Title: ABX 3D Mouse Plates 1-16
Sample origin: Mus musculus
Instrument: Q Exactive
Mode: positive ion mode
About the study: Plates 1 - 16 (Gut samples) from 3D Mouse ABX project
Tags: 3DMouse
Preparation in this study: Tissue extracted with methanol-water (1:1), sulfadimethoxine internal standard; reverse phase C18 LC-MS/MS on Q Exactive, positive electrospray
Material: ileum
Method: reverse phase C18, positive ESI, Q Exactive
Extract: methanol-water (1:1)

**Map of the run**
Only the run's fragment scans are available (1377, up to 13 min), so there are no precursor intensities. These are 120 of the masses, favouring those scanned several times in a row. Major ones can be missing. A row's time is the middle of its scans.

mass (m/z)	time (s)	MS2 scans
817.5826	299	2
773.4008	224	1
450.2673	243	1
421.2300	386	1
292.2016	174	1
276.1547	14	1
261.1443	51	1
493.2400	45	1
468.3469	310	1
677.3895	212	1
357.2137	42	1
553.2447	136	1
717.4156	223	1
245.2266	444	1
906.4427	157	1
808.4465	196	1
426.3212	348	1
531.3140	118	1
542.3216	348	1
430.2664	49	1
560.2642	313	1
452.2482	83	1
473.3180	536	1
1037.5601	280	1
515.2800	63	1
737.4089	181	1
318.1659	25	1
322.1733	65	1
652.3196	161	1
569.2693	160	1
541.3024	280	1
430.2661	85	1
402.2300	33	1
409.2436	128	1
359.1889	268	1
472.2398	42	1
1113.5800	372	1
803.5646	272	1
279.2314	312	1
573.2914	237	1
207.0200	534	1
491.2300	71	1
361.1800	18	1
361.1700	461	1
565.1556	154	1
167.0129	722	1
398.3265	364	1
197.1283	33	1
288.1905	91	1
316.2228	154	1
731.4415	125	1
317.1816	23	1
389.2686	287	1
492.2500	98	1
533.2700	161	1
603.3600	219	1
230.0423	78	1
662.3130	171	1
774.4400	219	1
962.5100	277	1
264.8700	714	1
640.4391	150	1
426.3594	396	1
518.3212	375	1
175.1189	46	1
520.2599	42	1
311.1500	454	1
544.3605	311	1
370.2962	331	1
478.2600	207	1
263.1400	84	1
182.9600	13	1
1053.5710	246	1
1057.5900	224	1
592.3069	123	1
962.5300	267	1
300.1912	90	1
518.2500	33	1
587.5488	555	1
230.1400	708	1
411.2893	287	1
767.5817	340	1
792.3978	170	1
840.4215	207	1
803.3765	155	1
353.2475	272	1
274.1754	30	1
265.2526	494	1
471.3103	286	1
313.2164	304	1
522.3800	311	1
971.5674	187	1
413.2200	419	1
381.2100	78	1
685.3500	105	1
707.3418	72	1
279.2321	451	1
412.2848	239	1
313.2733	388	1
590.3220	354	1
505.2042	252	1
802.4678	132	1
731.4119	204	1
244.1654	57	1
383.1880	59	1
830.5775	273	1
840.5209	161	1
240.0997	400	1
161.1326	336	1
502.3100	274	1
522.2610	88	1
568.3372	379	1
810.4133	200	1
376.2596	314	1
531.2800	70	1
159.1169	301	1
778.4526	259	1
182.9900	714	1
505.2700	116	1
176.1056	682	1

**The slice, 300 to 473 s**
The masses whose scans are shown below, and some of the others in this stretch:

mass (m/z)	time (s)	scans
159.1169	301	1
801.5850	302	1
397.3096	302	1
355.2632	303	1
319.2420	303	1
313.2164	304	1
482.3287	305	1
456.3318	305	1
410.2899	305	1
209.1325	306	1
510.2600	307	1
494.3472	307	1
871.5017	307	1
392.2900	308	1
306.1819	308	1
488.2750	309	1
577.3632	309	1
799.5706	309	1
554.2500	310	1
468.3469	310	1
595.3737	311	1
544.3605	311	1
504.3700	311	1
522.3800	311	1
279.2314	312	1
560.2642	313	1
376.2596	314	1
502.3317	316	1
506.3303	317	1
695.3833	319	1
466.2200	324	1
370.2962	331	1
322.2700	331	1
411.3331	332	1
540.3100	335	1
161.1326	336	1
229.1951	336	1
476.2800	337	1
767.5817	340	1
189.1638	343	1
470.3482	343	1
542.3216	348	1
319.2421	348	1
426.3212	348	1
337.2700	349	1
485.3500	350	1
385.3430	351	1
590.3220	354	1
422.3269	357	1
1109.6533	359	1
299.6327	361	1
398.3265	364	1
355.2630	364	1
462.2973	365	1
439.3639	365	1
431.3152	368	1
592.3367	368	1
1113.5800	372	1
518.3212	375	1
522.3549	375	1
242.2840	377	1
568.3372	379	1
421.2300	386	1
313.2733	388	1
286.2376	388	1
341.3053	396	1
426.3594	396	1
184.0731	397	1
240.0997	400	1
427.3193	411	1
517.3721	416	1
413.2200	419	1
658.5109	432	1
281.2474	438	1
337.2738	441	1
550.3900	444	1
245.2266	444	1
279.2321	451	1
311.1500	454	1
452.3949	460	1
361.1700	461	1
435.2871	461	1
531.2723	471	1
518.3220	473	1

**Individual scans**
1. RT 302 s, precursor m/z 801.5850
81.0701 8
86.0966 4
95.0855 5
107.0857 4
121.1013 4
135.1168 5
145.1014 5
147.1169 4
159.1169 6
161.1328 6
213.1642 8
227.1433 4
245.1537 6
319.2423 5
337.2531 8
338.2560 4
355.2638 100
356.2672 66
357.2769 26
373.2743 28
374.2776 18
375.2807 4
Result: Low-mass fragments fit 161.1328 C12H17+, 159.1169 C12H15+, 145.1014 C11H13+, 81.0701 C6H9+.

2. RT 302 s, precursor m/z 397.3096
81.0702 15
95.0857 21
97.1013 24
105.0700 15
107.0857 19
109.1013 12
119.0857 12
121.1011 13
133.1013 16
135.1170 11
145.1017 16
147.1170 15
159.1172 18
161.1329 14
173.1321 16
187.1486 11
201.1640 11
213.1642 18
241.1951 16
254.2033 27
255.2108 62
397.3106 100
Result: The ion is C27H41O2+. Confidence 1.00. Class: Steroids and steroid derivatives.
Fragment ions: 81.0702 C6H9+ | 95.0857 C7H11+ | 97.1013 C7H13+ | 105.0700 C8H9+ | 107.0857 C8H11+ | 109.1013 C8H13+ | 119.0857 C9H11+ | 121.1011 C9H13+ | 133.1013 C10H13+ | 135.1170 C10H15+ | 145.1017 C11H13+ | 147.1170 C11H15+ | 159.1172 C12H15+ | 161.1329 C12H17+ | 173.1321 C13H17+ | 187.1486 C14H19+ | 201.1640 C15H21+ | 213.1642 C16H21+ | 241.1951 C18H25+ | 254.2033 C19H26+• | 255.2108 C19H27+ | 397.3106 precursor

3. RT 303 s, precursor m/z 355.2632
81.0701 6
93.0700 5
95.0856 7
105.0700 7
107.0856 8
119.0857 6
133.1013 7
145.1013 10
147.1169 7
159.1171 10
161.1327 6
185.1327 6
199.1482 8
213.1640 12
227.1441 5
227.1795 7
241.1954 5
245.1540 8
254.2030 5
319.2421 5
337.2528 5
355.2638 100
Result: The ion is C24H35O2+. Confidence 1.00. Class: Steroids and steroid derivatives.
Fragment ions: 81.0701 C6H9+ | 93.0700 C7H9+ | 95.0856 C7H11+ | 105.0700 C8H9+ | 107.0856 C8H11+ | 119.0857 C9H11+ | 133.1013 C10H13+ | 145.1013 C11H13+ | 147.1169 C11H15+ | 159.1171 C12H15+ | 161.1327 C12H17+ | 185.1327 C14H17+ | 199.1482 C15H19+ | 213.1640 C16H21+ | 227.1441 C16H19O+ | 227.1795 C17H23+ | 241.1954 C18H25+ | 245.1540 C16H21O2+ | 254.2030 C19H26+• | 319.2421 C24H31+ (2 H2O lost) | 337.2528 C24H33O+ (H2O lost) | 355.2638 precursor

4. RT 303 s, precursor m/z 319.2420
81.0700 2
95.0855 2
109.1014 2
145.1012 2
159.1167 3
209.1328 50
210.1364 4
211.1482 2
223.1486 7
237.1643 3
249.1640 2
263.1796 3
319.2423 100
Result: Tentative composition C24H31+. A better scan would help confirm this. Confidence 0.74.
Fragment ions: 159.1167 C12H15+ | 209.1328 C16H17+ | 211.1482 C16H19+ | 223.1486 C17H19+ (C7H12 lost) | 237.1643 C18H21+ (C6H10 lost) | 263.1796 C20H23+ (C4H8 lost) | 319.2423 precursor

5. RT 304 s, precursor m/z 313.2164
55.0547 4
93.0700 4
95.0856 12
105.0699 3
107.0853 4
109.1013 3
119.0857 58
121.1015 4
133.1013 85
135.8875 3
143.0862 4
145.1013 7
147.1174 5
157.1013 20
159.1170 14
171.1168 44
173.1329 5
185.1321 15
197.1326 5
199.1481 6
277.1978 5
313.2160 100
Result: The ion is C21H29O2+. Confidence 0.95.
Fragment ions: 55.0547 C4H7+ | 93.0700 C7H9+ | 95.0856 C7H11+ | 107.0853 C8H11+ | 109.1013 C8H13+ | 119.0857 C9H11+ | 121.1015 C9H13+ | 133.1013 C10H13+ | 143.0862 C11H11+ | 145.1013 C11H13+ | 147.1174 C11H15+ | 157.1013 C12H13+ | 159.1170 C12H15+ | 171.1168 C13H15+ | 173.1329 C13H17+ | 185.1321 C14H17+ | 197.1326 C15H17+ | 199.1481 C15H19+ | 313.2160 precursor

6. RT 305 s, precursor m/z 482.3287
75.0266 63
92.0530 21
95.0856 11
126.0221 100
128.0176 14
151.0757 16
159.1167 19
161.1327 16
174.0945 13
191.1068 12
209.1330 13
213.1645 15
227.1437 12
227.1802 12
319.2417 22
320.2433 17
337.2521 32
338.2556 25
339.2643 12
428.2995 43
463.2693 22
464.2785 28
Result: Ion C27H48NO4S+, likely [M+H]+ of C27H47NO4S; structure open. Confidence 0.95. Class: Steroids and steroid derivatives.
Fragment ions: 75.0266 C3H7S+ | 92.0530 C3H10NS+ | 95.0856 C7H11+ | 126.0221 C2H8NO3S+ | 151.0757 C9H11O2+ | 159.1167 C12H15+ | 161.1327 C12H17+ | 174.0945 C8H16NOS+ | 191.1068 C12H15O2+ | 209.1330 C16H17+ | 213.1645 C16H21+ | 227.1437 C16H19O+ | 227.1802 C17H23+ | 319.2417 C24H31+ | 337.2521 C24H33O+ | 428.2995 C27H42NOS+ (3 H2O lost)
Possible structures for C27H47NO4S [M+H]+ (probability): 47% CSCCNC(=O)CCC(C)C1CCC2C3C(O)CC4CC(O)CCC4(C)C3CC(O)C12C | 17% CSCCNC(=O)CCC(C)C1CCC2C3C(O)C(O)C4CC(O)CCC4(C)C3CCC12C | 36% other

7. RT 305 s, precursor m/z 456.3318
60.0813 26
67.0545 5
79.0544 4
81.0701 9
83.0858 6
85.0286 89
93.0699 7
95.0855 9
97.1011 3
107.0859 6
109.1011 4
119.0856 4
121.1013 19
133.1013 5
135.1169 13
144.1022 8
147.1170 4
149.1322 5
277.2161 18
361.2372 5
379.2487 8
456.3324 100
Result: acylcarnitine; CAR 18:2;O2; C25H45NO6; [M+H]+. The places of the oxygens and of any double bond are not determined.
Fragment ions: 60.0813 C3H10N+ | 67.0545 C5H7+ | 81.0701 C6H9+ | 83.0858 C6H11+ | 85.0286 C4H5O2+ | 93.0699 C7H9+ | 95.0855 C7H11+ | 107.0859 C8H11+ | 109.1011 C8H13+ | 119.0856 C9H11+ | 121.1013 C9H13+ | 133.1013 C10H13+ | 135.1169 C10H15+ | 144.1022 C7H14NO2+ | 147.1170 C11H15+ | 149.1322 C11H17+ | 277.2161 C18H29O2+ | 361.2372 C22H33O4+ | 379.2487 C22H35O5+ | 456.3324 precursor

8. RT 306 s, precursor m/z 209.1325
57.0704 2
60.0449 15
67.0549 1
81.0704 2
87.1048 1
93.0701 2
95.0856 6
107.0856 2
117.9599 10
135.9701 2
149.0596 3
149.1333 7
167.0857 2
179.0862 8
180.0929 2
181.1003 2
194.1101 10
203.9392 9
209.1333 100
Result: Tentative composition C16H17+. A better scan would help confirm this.

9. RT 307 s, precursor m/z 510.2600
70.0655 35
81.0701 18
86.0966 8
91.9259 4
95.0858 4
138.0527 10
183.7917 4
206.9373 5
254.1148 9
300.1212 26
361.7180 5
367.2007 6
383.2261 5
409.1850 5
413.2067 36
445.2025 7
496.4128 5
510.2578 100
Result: Ion C26H37N3NaO6+, likely [M+Na]+ of C26H37N3O6; structure open. Confidence 0.74.
Fragment ions: 70.0655 C4H8N+ | 81.0701 C6H9+ | 86.0966 C5H12N+ | 95.0858 C7H11+ | 138.0527 C5H9NNaO2+ | 300.1212 C15H19NNaO4+ | 409.1850 C22H28NNaO5+• | 510.2578 precursor

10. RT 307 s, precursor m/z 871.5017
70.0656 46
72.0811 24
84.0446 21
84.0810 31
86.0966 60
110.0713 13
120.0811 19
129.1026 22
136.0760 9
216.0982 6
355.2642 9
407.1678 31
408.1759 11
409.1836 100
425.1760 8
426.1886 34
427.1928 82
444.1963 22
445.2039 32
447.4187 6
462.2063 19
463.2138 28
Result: Low-mass fragments fit 136.0760 C8H10NO+, 129.1026 C6H13N2O+, 120.0811 C8H10N+, 110.0713 C5H8N3+, 86.0966 C5H12N+, 84.0810 C5H10N+, 84.0446 C4H6NO+, 72.0811 C4H10N+, 70.0656 C4H8N+. Possible markers: 120.0811 (phenylalanine immonium), 86.0966 (leucine or isoleucine immonium), 84.0810 (lysine or pipecolate immonium).

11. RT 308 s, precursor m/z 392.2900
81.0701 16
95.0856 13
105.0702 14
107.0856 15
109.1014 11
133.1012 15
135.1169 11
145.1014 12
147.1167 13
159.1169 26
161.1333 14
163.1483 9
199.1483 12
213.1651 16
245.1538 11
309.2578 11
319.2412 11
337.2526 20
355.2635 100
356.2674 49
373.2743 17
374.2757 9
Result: Low-mass fragments fit 163.1483 C12H19+, 161.1333 C12H17+, 159.1169 C12H15+, 147.1167 C11H15+, 145.1014 C11H13+, 135.1169 C10H15+, 133.1012 C10H13+, 109.1014 C8H13+, 107.0856 C8H11+, 105.0702 C8H9+, 95.0856 C7H11+, 81.0701 C6H9+.

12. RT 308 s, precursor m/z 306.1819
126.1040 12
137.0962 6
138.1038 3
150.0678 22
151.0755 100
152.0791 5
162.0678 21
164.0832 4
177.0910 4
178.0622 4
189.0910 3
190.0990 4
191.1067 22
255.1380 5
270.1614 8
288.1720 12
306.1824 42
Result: Precursor loses H2O to 288.1720. Candidate ion formulas, none certain: C16H24N3O3+, score 0.69. Top candidate: [M+H]+ of C16H23N3O3. Assuming C16H24N3O3+: fragment formulas: 288.1720 C16H22N3O2+, 270.1614 C16H20N3O+, 191.1067 C12H15O2+, 178.0622 C8H8N3O2+, 151.0755 C9H11O2+, 137.0962 C9H13O+.

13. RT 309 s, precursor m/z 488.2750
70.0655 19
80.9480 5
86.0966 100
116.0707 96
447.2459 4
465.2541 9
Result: Ion C26H38N3O6+, likely [M+H]+ of C26H37N3O6; structure open. Confidence 0.80.
Fragment ions: 70.0655 C4H8N+ | 86.0966 C5H12N+ | 116.0707 C5H10NO2+
Possible structures for C26H37N3O6 [M+H]+ (probability): 9% CCC(C)C(NC(=O)C(=O)Cc1ccccc1)C(=O)NC(C(=O)N1CCCC1C(=O)O)C(C)CC (in silico) | 3% CCC(C)C(NC(=O)C(CC(C)C)NC(=O)C(=O)Cc1ccccc1)C(=O)N1CCCC1C(=O)O (in silico) | 88% other

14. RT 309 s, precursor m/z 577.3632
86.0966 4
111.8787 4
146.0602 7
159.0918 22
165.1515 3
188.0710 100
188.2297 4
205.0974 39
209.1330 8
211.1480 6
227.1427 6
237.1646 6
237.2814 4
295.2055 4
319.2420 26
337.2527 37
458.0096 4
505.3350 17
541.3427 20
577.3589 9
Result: The ion is C35H49N2O5+. Confidence 1.00.
Fragment ions: 146.0602 C9H8NO+ | 159.0918 C10H11N2+ | 188.0710 C11H10NO2+ | 205.0974 C11H13N2O2+ | 209.1330 C16H17+ | 211.1480 C16H19+ | 227.1427 C16H19O+ | 237.1646 C18H21+ | 295.2055 C21H27O+ | 319.2420 C24H31+ | 337.2527 C24H33O+ | 541.3427 C35H45N2O3+ (2 H2O lost) | 577.3589 precursor

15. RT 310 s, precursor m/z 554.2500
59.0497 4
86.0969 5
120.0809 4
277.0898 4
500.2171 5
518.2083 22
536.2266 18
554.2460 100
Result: Low-mass fragments fit 120.0809 C8H10N+, 86.0969 C5H12N+, 59.0497 C3H7O+. Possible markers: 120.0809 (phenylalanine immonium), 86.0969 (leucine or isoleucine immonium).

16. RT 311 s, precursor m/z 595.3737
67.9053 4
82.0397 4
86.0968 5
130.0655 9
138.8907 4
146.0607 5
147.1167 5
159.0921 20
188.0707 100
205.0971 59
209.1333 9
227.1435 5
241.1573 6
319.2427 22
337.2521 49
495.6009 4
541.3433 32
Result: Ion C35H51N2O6+, likely [M+H]+ of C35H50N2O6; structure open. Confidence 0.96. Class: Steroids and steroid derivatives.
Fragment ions: 86.0968 C5H12N+ | 130.0655 C9H8N+ | 146.0607 C9H8NO+ | 147.1167 C11H15+ | 159.0921 C10H11N2+ | 188.0707 C11H10NO2+ | 205.0971 C11H13N2O2+ | 209.1333 C16H17+ | 227.1435 C16H19O+ | 319.2427 C24H31+ | 337.2521 C24H33O+ | 541.3433 C35H45N2O3+ (3 H2O lost)

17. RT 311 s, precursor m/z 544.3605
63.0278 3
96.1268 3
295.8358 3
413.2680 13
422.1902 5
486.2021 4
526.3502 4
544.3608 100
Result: [M+Na]+ of C30H51NO6; probably Ile-CA, CCC(C)C(NC(=O)CCC(C)C1CCC2C3C(O)CC4CC(O)CCC4(C)C3CC(O)C12C)C(=O)O or a near isomer.

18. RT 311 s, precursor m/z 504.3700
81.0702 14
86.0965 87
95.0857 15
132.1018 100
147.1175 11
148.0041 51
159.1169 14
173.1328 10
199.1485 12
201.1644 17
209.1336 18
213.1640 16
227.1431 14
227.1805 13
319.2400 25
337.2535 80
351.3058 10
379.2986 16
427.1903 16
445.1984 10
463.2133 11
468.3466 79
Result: The ion is C30H50NO5+. Confidence 1.00. Class: Steroids and steroid derivatives.
Fragment ions: 81.0702 C6H9+ | 86.0965 C5H12N+ | 95.0857 C7H11+ | 132.1018 C6H14NO2+ | 147.1175 C11H15+ | 159.1169 C12H15+ | 173.1328 C13H17+ | 199.1485 C15H19+ | 201.1644 C15H21+ | 209.1336 C16H17+ | 213.1640 C16H21+ | 227.1431 C16H19O+ | 227.1805 C17H23+ | 351.3058 C26H39+ | 379.2986 C27H39O+ | 468.3466 C30H46NO3+ (2 H2O lost)

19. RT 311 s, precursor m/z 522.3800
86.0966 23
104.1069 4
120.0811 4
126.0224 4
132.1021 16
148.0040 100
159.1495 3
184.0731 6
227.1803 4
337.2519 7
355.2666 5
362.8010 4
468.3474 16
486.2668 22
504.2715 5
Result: Appears at about the same time as scan 17, and together they fit one molecule, C30H51NO6, as [M+Na]+ there and [M+H]+ here. Going by this scan only: [M+H]+ of C30H51NO6; probably Leucocholic acid, CC(C)CC(NC(=O)CCC(C)C1CCC2C3C(O)CC4CC(O)CCC4(C)C3CC(O)C12C)C(=O)O or a near isomer. Confidence 0.86. Class: Steroids and steroid derivatives. A better scan would help confirm this.
Fragment ions: 86.0966 C5H12N+ | 120.0811 C8H10N+ | 132.1021 C6H14NO2+ | 227.1803 C17H23+ | 468.3474 C30H46NO3+ (3 H2O lost)
Possible structures for C30H51NO6 [M+H]+ (probability): 6% Leucocholic acid, CC(C)CC(NC(=O)CCC(C)C1CCC2C3C(O)CC4CC(O)CCC4(C)C3CC(O)C12C)C(=O)O | 5% Ile-CA, CCC(C)C(NC(=O)CCC(C)C1CCC2C3C(O)CC4CC(O)CCC4(C)C3CC(O)C12C)C(=O)O | 5% CC(CCC(=O)NCCCCCC(=O)O)C1CCC2C3C(O)CC4CC(O)CCC4(C)C3CC(O)C12C | 3% CCC(C)C(NC(=O)CCC(C)C1CCC2C3CC(O)C4CC(O)CCC4(C)C3CC(O)C12C)C(=O)O | 3% COC(=O)C(NC(=O)CCC(C)C1CCC2C3C(O)CC4CC(O)CCC4(C)C3CC(O)C12C)C(C)C | 78% other

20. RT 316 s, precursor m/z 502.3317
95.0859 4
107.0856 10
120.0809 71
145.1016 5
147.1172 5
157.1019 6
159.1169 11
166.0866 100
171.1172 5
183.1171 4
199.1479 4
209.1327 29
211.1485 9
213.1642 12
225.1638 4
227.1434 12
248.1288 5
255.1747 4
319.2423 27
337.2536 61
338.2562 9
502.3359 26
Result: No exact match. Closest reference: Phe-HDCA, CC(CCC(=O)NC(Cc1ccccc1)C(=O)O)C1CCC2C3CC(O)C4CC(O)CCC4(C)C3CCC12C ([M+H-2H2O]+ 504.3472), shifted by -2.0157 (-H2). Ion formula C33H44NO3+. The scaffold is a hypothesis.
Fragment ions: 95.0859 C7H11+ | 107.0856 C8H11+ | 120.0809 C8H10N+ | 145.1016 C11H13+ | 147.1172 C11H15+ | 157.1019 C12H13+ | 159.1169 C12H15+ | 166.0866 C9H12NO2+ | 171.1172 C13H15+ | 183.1171 C14H15+ | 199.1479 C15H19+ | 209.1327 C16H17+ | 211.1485 C16H19+ | 213.1642 C16H21+ | 225.1638 C17H21+ | 227.1434 C16H19O+ | 248.1288 C14H18NO3+ | 255.1747 C18H23O+ | 319.2423 C24H31+ | 337.2536 C24H33O+ | 502.3359 precursor

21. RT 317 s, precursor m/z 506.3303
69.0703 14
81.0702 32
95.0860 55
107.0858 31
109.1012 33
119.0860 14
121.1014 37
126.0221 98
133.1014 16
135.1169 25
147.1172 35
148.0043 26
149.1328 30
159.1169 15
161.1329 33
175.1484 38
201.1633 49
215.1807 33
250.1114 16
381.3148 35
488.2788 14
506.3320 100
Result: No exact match. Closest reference: Taurochenodeoxycholic acid, CC(CCC(=O)NCCS(=O)(=O)O)C1CCC2C3C(O)CC4CC(O)CCC4(C)C3CCC12C ([M+H-2H2O]+ 464.2829), shifted by +42.0470 (+C3H6). That gives C29H48NO4S+. The link is tentative.
Fragment ions: 69.0703 C5H9+ | 81.0702 C6H9+ | 95.0860 C7H11+ | 107.0858 C8H11+ | 109.1012 C8H13+ | 119.0860 C9H11+ | 121.1014 C9H13+ | 126.0221 C2H8NO3S+ | 133.1014 C10H13+ | 135.1169 C10H15+ | 147.1172 C11H15+ | 149.1328 C11H17+ | 159.1169 C12H15+ | 161.1329 C12H17+ | 175.1484 C13H19+ | 201.1633 C15H21+ | 250.1114 C10H20NO4S+ | 506.3320 precursor

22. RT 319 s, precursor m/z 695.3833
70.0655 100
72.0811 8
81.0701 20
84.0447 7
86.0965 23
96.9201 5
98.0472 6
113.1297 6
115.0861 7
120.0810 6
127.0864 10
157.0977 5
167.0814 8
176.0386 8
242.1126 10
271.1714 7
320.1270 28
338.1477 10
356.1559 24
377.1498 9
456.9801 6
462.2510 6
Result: C39H48FN8O3+ fits the precursor's mass; [M+H]+ of C39H47FN8O3. Structure not assigned.
Fragment ions: 70.0655 C4H8N+ | 72.0811 C4H10N+ | 81.0701 C6H9+ | 84.0447 C4H6NO+ | 86.0965 C5H12N+ | 115.0861 C5H11N2O+ | 120.0810 C8H10N+ | 127.0864 C6H11N2O+ | 157.0977 C7H13N2O2+ | 167.0814 C8H11N2O2+ | 242.1126 C8H14N6O3+• | 271.1714 C15H24FO3+ | 356.1559 C23H19FN3+ | 462.2510 C26H32N5O3+

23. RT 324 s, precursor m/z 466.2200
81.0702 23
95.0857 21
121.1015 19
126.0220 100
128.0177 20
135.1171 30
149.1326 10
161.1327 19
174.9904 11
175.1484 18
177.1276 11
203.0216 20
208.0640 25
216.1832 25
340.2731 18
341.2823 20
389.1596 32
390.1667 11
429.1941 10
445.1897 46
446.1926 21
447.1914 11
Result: Low-mass fragments fit 161.1327 C12H17+, 149.1326 C11H17+, 135.1171 C10H15+, 121.1015 C9H13+, 95.0857 C7H11+, 81.0702 C6H9+.

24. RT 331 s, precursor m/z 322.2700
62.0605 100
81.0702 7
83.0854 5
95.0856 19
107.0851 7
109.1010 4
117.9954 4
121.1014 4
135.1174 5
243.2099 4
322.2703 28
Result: Low-mass fragments fit 107.0851 C8H11+, 95.0856 C7H11+, 81.0702 C6H9+, 62.0605 C2H8NO+.

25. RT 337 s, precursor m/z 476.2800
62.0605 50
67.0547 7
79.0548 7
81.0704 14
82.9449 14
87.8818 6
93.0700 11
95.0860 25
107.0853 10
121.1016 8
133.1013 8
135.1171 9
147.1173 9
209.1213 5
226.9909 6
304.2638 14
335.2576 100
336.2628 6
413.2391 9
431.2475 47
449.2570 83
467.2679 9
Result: Ion C23H43NO7P+, likely [M+H]+ of C23H42NO7P; structure open. Confidence 0.98. Class: Glycerophospholipids.
Fragment ions: 62.0605 C2H8NO+ | 67.0547 C5H7+ | 79.0548 C6H7+ | 81.0704 C6H9+ | 93.0700 C7H9+ | 95.0860 C7H11+ | 107.0853 C8H11+ | 121.1016 C9H13+ | 133.1013 C10H13+ | 135.1171 C10H15+ | 147.1173 C11H15+ | 304.2638 C20H34NO+ | 335.2576 C21H35O3+

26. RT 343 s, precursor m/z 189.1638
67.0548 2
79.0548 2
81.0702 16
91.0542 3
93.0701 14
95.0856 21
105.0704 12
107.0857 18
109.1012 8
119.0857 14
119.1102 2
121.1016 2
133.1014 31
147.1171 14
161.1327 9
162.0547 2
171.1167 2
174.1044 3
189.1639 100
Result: The ion is C14H21+. Confidence 1.00.
Fragment ions: 67.0548 C5H7+ | 79.0548 C6H7+ | 81.0702 C6H9+ | 91.0542 C7H7+ (C7H14 lost) | 93.0701 C7H9+ (C7H12 lost) | 95.0856 C7H11+ (C7H10 lost) | 105.0704 C8H9+ (C6H12 lost) | 107.0857 C8H11+ (C6H10 lost) | 109.1012 C8H13+ (C6H8 lost) | 119.0857 C9H11+ (C5H10 lost) | 121.1016 C9H13+ (C5H8 lost) | 133.1014 C10H13+ (C4H8 lost) | 147.1171 C11H15+ (C3H6 lost) | 161.1327 C12H17+ (C2H4 lost) | 189.1639 precursor

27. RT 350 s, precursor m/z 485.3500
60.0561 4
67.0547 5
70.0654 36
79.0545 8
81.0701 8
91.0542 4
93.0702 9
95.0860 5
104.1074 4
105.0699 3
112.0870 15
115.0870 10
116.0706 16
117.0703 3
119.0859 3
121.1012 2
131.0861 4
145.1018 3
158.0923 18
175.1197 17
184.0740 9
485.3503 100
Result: C28H44N4O3, [M+H]+: FA 22:6 amide of arginine or an isomer (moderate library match). Double-bond position and branching are not determined.
Fragment ions: 67.0547 C5H7+ | 70.0654 C4H8N+ | 79.0545 C6H7+ | 81.0701 C6H9+ | 91.0542 C7H7+ | 93.0702 C7H9+ | 95.0860 C7H11+ | 105.0699 C8H9+ | 112.0870 C5H10N3+ | 115.0870 C5H11N2O+ | 116.0706 C5H10NO2+ | 117.0703 C9H9+ | 119.0859 C9H11+ | 121.1012 C9H13+ | 131.0861 C10H11+ | 145.1018 C11H13+ | 158.0923 C6H12N3O2+ | 175.1197 C6H15N4O2+ | 485.3503 precursor

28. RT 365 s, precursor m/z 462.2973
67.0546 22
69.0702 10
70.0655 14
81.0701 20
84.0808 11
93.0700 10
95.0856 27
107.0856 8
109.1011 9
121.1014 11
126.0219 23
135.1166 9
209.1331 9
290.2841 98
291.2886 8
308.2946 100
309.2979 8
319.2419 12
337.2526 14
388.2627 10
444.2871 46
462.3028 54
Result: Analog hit: LPE O-18:2 | [M+H]+ | delta -2.0157 | -H2. Ion C23H45NO6P+, neutral C23H44NO6P. The scaffold is a hypothesis.
Fragment ions: 69.0702 C5H9+ | 70.0655 C4H8N+ | 81.0701 C6H9+ | 84.0808 C5H10N+ | 93.0700 C7H9+ | 95.0856 C7H11+ | 107.0856 C8H11+ | 109.1011 C8H13+ | 121.1014 C9H13+ | 135.1166 C10H15+ | 290.2841 C20H36N+ | 308.2946 C20H38NO+ | 388.2627 C20H39NO4P+ (C3H6O2 lost) | 462.3028 precursor

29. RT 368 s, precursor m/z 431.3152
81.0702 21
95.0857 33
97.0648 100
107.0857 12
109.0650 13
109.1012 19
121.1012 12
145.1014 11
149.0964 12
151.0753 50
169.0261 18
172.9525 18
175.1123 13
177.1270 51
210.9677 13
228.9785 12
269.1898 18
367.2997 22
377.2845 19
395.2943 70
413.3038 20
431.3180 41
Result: C27H42O4, [M+H]+: CC(CCCC(C)C1CCC2C3C(O)CC4=CC(=O)CCC4(C)C3CCC12C)C(=O)O or an isomer (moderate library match). The isomer CC(CCCC(C)C1CCC2C3C(O)C=C4CC(=O)CCC4(C)C3CCC12C)C(=O)O fits about as well. Belongs to Lipids and lipid-like molecules / Steroids and steroid derivatives.
Fragment ions: 81.0702 C6H9+ | 95.0857 C7H11+ | 97.0648 C6H9O+ | 107.0857 C8H11+ | 109.1012 C8H13+ | 121.1012 C9H13+ | 145.1014 C11H13+ | 149.0964 C10H13O+ | 175.1123 C12H15O+ | 177.1270 C12H17O+ | 269.1898 C19H25O+ | 367.2997 C26H39O+ (CH2O2 + H2O lost) | 377.2845 C27H37O+ (3 H2O lost) | 395.2943 C27H39O2+ (2 H2O lost) | 413.3038 C27H41O3+ (H2O lost) | 431.3180 precursor

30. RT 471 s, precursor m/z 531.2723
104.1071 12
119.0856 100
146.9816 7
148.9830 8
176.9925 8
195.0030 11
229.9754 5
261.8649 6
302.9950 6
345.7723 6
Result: Low-mass fragments fit 119.0856 C9H11+, 104.1071 C5H14NO+.

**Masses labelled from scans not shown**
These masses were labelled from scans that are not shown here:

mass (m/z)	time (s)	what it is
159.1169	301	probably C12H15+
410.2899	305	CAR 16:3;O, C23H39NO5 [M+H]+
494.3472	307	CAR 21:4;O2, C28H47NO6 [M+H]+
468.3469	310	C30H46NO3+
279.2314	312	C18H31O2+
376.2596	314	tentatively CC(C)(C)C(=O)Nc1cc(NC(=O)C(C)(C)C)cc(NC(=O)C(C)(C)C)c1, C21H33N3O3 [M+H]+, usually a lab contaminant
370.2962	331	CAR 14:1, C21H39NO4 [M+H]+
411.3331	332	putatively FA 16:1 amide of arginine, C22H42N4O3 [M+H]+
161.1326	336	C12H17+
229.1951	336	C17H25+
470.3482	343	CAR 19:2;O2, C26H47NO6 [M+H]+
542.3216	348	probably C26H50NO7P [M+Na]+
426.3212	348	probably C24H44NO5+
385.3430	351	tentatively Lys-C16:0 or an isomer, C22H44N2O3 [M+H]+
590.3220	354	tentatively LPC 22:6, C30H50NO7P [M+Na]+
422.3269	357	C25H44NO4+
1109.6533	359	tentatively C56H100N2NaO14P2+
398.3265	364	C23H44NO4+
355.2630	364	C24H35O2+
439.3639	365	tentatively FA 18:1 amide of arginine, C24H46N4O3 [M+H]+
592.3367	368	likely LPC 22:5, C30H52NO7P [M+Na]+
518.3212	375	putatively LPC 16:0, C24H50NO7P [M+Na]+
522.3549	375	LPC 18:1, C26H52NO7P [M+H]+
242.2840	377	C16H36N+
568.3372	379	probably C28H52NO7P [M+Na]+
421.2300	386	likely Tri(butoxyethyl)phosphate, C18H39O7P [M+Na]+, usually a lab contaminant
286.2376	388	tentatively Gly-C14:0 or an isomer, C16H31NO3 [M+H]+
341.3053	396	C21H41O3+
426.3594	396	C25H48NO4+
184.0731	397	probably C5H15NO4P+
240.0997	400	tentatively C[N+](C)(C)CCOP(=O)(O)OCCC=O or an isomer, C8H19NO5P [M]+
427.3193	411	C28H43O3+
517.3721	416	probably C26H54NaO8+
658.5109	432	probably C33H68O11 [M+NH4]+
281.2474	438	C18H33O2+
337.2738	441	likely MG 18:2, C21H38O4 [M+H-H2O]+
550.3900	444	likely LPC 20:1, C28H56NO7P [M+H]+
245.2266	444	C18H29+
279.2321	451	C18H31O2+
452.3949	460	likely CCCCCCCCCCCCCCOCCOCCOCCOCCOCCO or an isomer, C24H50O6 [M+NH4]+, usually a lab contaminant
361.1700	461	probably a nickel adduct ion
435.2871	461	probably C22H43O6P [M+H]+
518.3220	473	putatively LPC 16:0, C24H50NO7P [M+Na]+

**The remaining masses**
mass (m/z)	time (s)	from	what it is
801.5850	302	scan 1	unlabelled
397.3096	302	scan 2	C27H41O2+
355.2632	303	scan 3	C24H35O2+
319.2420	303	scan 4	tentatively C24H31+
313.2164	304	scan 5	C21H29O2+
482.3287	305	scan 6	probably C27H47NO4S [M+H]+
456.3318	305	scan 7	CAR 18:2;O2, C25H45NO6 [M+H]+
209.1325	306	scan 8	tentatively C16H17+
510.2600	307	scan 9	probably C26H37N3O6 [M+Na]+
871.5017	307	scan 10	unlabelled
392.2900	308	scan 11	unlabelled
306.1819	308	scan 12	unlabelled
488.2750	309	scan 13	probably C26H37N3O6 [M+H]+
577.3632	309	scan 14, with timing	probably [M+H-H2O]+ of the molecule that gives 595.3737 (C35H50N2O6)
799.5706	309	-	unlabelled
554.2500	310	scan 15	unlabelled
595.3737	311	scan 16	probably C35H50N2O6 [M+H]+
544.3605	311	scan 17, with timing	likely Ile-CA or an isomer, C30H51NO6 [M+Na]+, though it may just be [M+Na]+ of the molecule that gives 522.3800 (likely Leucocholic acid or an isomer)
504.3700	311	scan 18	C30H50NO5+
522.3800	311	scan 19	likely Leucocholic acid or an isomer, C30H51NO6 [M+H]+
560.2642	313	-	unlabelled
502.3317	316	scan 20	C33H44NO3+
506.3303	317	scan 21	C29H48NO4S+
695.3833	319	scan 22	probably C39H47FN8O3 [M+H]+
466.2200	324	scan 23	unlabelled
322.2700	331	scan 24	unlabelled
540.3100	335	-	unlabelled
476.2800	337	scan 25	probably C23H42NO7P [M+H]+
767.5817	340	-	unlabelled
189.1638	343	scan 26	C14H21+
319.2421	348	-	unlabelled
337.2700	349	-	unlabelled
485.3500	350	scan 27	tentatively FA 22:6 amide of arginine or an isomer, C28H44N4O3 [M+H]+
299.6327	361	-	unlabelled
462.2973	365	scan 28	probably C23H44NO6P [M+H]+
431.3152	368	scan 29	tentatively CC(CCCC(C)C1CCC2C3C(O)CC4=CC(=O)CCC4(C)C3CCC12C)C(=O)O or an isomer, C27H42O4 [M+H]+
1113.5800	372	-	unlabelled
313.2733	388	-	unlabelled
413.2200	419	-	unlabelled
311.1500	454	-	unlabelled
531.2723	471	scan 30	unlabelled

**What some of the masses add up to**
- At 311 s, 2 masses probably come from one molecule, C35H50N2O6: 595.3737 [M+H]+ and 577.3632 [M+H-H2O]+.